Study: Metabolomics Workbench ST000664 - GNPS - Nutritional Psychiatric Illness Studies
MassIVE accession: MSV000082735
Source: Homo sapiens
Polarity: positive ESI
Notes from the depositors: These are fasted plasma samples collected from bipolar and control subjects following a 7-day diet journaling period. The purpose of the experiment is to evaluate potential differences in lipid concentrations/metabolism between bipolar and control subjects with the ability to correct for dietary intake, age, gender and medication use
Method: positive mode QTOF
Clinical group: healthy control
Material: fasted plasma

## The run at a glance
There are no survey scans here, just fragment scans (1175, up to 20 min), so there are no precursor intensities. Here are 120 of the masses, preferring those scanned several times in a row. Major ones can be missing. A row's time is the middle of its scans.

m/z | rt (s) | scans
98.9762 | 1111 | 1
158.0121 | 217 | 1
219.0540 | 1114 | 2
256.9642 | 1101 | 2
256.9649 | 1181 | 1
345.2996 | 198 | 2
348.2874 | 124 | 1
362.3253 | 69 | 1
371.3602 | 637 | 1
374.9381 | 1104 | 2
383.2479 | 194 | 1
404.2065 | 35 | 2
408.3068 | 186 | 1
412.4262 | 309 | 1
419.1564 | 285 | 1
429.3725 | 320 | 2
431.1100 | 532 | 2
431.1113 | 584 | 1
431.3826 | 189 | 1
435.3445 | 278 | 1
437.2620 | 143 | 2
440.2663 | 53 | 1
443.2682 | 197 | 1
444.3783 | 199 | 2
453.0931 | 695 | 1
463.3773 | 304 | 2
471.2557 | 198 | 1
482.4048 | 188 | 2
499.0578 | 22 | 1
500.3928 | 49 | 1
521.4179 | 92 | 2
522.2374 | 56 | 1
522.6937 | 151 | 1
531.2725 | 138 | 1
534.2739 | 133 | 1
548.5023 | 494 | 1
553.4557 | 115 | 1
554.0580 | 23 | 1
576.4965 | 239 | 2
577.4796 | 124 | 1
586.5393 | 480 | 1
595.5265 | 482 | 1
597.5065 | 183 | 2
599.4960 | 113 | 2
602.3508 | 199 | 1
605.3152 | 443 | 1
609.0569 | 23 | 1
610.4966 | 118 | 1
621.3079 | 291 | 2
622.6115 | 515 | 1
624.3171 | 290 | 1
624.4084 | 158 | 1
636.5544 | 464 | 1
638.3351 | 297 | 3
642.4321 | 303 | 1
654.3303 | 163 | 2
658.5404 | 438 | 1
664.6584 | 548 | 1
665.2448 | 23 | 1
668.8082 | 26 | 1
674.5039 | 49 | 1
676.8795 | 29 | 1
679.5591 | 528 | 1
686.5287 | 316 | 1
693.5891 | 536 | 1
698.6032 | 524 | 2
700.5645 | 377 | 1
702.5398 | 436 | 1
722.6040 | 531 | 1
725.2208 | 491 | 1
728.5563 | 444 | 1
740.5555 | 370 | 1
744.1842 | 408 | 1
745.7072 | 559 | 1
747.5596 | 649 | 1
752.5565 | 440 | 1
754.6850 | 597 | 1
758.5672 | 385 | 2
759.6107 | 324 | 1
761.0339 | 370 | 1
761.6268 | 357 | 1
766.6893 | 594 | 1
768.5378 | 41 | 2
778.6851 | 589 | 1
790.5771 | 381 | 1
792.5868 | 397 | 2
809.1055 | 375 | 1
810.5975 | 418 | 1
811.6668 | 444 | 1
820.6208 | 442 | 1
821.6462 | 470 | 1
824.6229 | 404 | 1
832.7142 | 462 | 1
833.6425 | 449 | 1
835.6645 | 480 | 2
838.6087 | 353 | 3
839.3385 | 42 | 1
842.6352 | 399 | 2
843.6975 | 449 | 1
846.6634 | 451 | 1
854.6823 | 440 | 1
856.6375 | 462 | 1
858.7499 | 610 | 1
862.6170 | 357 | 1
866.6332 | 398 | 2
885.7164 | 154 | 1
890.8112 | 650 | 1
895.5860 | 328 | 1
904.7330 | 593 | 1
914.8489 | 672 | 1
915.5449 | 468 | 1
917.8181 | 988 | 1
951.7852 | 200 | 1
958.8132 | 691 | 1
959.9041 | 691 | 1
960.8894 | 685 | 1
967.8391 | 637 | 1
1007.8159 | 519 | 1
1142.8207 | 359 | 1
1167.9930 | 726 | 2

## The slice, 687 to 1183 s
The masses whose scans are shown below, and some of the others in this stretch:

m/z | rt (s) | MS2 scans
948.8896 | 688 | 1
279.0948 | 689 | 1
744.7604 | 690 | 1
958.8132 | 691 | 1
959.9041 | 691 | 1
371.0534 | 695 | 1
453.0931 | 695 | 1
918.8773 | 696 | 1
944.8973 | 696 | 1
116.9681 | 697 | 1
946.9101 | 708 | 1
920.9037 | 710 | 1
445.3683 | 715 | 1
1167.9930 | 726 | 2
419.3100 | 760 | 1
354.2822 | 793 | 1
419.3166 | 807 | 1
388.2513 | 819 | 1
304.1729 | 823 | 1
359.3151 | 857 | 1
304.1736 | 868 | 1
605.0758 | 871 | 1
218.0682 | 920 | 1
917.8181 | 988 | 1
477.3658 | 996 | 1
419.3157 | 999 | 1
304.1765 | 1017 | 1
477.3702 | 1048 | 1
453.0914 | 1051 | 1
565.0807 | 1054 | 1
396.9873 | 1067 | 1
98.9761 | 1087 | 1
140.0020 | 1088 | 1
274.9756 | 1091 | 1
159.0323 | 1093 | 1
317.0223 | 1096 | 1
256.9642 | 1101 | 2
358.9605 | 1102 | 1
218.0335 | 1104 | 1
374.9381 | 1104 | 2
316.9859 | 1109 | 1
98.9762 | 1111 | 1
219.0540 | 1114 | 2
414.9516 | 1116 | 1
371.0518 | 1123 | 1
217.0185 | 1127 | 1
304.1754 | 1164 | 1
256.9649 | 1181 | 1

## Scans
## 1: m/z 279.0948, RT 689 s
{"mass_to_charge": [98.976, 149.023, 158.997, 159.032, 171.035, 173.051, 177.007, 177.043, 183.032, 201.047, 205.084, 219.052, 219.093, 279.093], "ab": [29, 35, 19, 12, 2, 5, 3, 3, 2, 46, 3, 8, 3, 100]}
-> [M+H]+ of C18H15OP: Triphenylphosphine oxide, O=P(c1ccccc1)(c1ccccc1)c1ccccc1, or an isomer much like it.

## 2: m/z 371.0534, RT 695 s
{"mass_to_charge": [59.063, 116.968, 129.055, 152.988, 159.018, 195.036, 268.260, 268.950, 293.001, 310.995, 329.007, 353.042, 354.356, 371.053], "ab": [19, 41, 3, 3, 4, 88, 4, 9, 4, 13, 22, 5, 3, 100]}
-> Reads as metal adduct ion. Confidence 0.78.

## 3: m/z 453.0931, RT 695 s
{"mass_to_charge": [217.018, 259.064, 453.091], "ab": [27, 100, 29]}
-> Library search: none. Ranked ion formulas (unconfirmed): C20H22O10P+ 0.10.

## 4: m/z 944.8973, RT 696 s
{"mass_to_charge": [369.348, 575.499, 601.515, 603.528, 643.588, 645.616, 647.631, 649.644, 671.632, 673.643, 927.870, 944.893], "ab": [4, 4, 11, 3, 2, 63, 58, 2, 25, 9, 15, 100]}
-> Best ion formula, uncertain: C61H118NO5+.
Annotated peaks: 944.893 precursor; 927.870 C61H115O5+ (NH3 lost); 671.632 C45H83O3+; 647.631 C43H83O3+; 645.616 C43H81O3+; 575.499 C37H67O4+

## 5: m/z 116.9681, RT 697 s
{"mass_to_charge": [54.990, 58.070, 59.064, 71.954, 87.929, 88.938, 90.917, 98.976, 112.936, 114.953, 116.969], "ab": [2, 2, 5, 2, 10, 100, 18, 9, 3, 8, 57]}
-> Reads as inorganic or metal-containing ion. Confidence 0.80.

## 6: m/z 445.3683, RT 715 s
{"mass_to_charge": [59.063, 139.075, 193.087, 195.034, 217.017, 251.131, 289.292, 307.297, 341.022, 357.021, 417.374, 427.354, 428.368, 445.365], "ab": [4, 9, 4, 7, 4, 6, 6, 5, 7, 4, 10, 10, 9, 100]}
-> Best ion formula, uncertain: C29H49O3+. This spectrum alone may not be enough to confirm it.

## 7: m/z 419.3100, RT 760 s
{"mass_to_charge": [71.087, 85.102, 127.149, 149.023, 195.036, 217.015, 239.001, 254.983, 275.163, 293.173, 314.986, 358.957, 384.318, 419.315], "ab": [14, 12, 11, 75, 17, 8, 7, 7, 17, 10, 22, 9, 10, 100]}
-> Tentatively Diisononyl phthalate, CC(C)CCCCCCOC(=O)c1ccccc1C(=O)OCCCCCCC(C)C or a related isomer (C26H42O4, [M+H]+). Confidence 0.53.
Annotated peaks: 419.315 precursor; 293.173 C17H25O4+; 275.163 C17H23O3+; 149.023 C8H5O3+; 127.149 C9H19+; 85.102 C6H13+

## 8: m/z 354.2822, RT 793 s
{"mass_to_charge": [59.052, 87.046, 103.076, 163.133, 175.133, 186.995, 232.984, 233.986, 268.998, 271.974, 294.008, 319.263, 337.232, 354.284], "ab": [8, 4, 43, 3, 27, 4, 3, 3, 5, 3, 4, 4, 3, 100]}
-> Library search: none. No confident formula. By mass alone: 163.133 C8H19O3+, 103.076 C5H11O2+.

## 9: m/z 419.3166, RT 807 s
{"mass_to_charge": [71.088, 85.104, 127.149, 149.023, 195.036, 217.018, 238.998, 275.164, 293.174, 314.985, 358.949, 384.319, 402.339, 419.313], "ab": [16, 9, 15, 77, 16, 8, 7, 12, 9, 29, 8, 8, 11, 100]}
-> [M+H]+ of C26H42O4; probably Diisononyl phthalate, CC(C)CCCCCCOC(=O)c1ccccc1C(=O)OCCCCCCC(C)C or a near isomer. Confidence 0.84. Likely class: Benzene and substituted derivatives.
Annotated peaks: 419.313 precursor; 293.174 C17H25O4+; 275.164 C17H23O3+; 149.023 C8H5O3+; 127.149 C9H19+
Ranked candidates for C26H42O4 [M+H]+: Diisononyl phthalate, CC(C)CCCCCCOC(=O)c1ccccc1C(=O)OCCCCCCC(C)C: 32%; Bis(3,5,5-trimethylhexyl) phthalate, CC(CCOC(=O)c1ccccc1C(=O)OCCC(C)CC(C)(C)C)CC(C)(C)C: 9%; Dinonyl phthalate, CCCCCCCCCOC(=O)c1ccccc1C(=O)OCCCCCCCCC: 3%; not listed: 56%

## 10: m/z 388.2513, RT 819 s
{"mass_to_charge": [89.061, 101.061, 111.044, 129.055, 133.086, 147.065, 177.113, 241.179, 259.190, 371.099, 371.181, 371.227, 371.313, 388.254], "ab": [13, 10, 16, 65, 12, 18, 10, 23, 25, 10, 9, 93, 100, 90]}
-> Best ion formula, uncertain: C16H38NO9+. Confidence 0.73.
Annotated peaks: 388.254 precursor; 371.227 C16H35O9+ (NH3 lost); 259.190 C14H27O4+; 241.179 C14H25O3+; 177.113 C8H17O4+; 147.065 C6H11O4+; 133.086 C6H13O3+; 129.055 C6H9O3+; 111.044 C6H7O2+; 101.061 C5H9O2+; 89.061 C4H9O2+

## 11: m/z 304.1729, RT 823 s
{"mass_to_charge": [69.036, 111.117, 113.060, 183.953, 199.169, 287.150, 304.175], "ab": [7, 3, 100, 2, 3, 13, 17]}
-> [M+NH4]+ of C14H22O6, probably C=C(C)C(=O)OCCOCCOCCOC(=O)C(=C)C. Confidence 0.79. Likely class: Carboxylic acids and derivatives.
Annotated peaks: 304.175 precursor; 287.150 C14H23O6+ (NH3 lost); 113.060 C6H9O2+
Ranked candidates for C14H22O6 [M+NH4]+: C=C(C)C(=O)OCCOCCOCCOC(=O)C(=C)C: 79%; not listed: 21%

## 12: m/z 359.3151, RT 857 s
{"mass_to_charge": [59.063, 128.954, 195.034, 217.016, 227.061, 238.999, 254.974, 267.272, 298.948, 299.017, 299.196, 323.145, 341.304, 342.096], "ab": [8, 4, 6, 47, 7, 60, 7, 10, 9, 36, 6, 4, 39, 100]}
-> Ion formula C21H43O4+; adduct and structure open.

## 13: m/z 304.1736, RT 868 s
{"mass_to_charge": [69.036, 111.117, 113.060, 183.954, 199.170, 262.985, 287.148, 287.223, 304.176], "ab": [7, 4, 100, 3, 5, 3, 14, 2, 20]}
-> [M+NH4]+ of C14H22O6, probably C=C(C)C(=O)OCCOCCOCCOC(=O)C(=C)C. Confidence 0.79. Likely class: Carboxylic acids and derivatives.
Annotated peaks: 304.176 precursor; 287.148 C14H23O6+ (NH3 lost); 199.170 C12H23O2+; 113.060 C6H9O2+; 111.117 C8H15+
Ranked candidates for C14H22O6 [M+NH4]+: C=C(C)C(=O)OCCOCCOCCOC(=O)C(=C)C: 79%; not listed: 21%

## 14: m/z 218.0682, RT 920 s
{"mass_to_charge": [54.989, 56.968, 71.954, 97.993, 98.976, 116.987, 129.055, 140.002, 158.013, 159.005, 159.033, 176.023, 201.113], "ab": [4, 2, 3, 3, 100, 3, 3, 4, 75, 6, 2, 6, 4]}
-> Likely calcium adduct ion: CaC7H16NO4+. Confidence 0.62.

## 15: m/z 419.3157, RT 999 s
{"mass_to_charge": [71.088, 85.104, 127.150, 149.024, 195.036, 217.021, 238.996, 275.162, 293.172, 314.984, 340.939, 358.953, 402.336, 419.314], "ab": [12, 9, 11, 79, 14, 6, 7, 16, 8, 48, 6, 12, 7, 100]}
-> Ion formula C26H43O4+; adduct and structure open. A better scan would help confirm this.

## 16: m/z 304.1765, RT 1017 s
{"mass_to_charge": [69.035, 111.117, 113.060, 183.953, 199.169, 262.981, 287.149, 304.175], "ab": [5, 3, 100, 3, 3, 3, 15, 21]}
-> [M+NH4]+ of C14H22O6, probably C=C(C)C(=O)OCCOCCOCCOC(=O)C(=C)C. Confidence 0.79. Likely class: Carboxylic acids and derivatives.
Annotated peaks: 304.175 precursor; 287.149 C14H23O6+ (NH3 lost); 113.060 C6H9O2+
Ranked candidates for C14H22O6 [M+NH4]+: C=C(C)C(=O)OCCOCCOCCOC(=O)C(=C)C: 79%; not listed: 21%

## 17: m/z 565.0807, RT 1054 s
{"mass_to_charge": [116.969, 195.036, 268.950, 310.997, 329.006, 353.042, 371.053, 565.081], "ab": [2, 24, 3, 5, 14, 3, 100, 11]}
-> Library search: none. Ranked ion formulas (unconfirmed): C16H27N2O16P2+ 0.10.

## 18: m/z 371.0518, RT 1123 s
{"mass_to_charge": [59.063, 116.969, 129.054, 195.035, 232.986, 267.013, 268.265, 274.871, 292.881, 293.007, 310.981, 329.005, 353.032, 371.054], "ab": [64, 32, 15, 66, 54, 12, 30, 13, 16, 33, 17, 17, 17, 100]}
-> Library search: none. No confident formula. Mass differences fit C3H6 to 329.005, C6H6 to 293.007.

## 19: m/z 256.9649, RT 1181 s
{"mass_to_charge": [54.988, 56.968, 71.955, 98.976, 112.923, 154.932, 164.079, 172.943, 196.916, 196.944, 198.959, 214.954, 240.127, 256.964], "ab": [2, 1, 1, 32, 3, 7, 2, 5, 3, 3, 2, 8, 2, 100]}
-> Reads as inorganic or metal-containing ion. Confidence 0.80.

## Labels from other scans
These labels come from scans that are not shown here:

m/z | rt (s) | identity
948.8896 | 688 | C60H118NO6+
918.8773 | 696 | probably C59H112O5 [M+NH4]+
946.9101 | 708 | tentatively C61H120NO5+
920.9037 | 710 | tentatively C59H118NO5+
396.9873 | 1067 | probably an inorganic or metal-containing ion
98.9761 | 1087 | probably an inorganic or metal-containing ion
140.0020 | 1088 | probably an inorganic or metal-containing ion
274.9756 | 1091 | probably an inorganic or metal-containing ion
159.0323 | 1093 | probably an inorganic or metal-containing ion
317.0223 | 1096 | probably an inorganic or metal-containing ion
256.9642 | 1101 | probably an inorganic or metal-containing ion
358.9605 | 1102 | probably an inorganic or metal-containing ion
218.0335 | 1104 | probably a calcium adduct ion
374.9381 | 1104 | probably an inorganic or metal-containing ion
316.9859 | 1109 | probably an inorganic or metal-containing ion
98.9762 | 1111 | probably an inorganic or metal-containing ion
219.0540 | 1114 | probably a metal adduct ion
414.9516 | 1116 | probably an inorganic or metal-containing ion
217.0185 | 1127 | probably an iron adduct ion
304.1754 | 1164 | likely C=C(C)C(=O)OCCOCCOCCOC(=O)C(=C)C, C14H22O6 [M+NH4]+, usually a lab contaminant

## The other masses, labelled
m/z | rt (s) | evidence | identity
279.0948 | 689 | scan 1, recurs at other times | likely Triphenylphosphine oxide or an isomer, C18H15OP [M+H]+, usually a lab contaminant (perhaps background, or a peak's tail)
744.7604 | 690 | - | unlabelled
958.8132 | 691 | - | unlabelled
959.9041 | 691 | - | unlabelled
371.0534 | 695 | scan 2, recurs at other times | probably a metal adduct ion (perhaps background, or a peak's tail)
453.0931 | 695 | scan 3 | unlabelled
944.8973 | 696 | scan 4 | tentatively C61H118NO5+
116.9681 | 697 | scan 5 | probably an inorganic or metal-containing ion
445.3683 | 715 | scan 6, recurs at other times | tentatively C29H49O3+ (perhaps background, or a peak's tail)
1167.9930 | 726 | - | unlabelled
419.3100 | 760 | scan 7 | tentatively Diisononyl phthalate or an isomer, C26H42O4 [M+H]+, usually a lab contaminant
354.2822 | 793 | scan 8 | unlabelled
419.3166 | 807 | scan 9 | likely Diisononyl phthalate or an isomer, C26H42O4 [M+H]+, usually a lab contaminant
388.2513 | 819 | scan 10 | tentatively C16H38NO9+
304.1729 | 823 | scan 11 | likely C=C(C)C(=O)OCCOCCOCCOC(=O)C(=C)C, C14H22O6 [M+NH4]+, usually a lab contaminant
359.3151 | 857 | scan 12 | probably C21H43O4+
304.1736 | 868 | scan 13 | likely C=C(C)C(=O)OCCOCCOCCOC(=O)C(=C)C, C14H22O6 [M+NH4]+, usually a lab contaminant
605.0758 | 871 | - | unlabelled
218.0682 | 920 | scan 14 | probably a calcium adduct ion
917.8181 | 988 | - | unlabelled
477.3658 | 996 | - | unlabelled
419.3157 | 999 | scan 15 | probably C26H43O4+
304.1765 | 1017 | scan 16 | likely C=C(C)C(=O)OCCOCCOCCOC(=O)C(=C)C, C14H22O6 [M+NH4]+, usually a lab contaminant
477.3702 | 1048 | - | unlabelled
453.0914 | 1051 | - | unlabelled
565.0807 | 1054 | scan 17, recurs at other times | unlabelled (perhaps background, or a peak's tail)
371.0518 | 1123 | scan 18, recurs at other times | unlabelled (perhaps background, or a peak's tail)
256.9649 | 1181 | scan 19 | probably an inorganic or metal-containing ion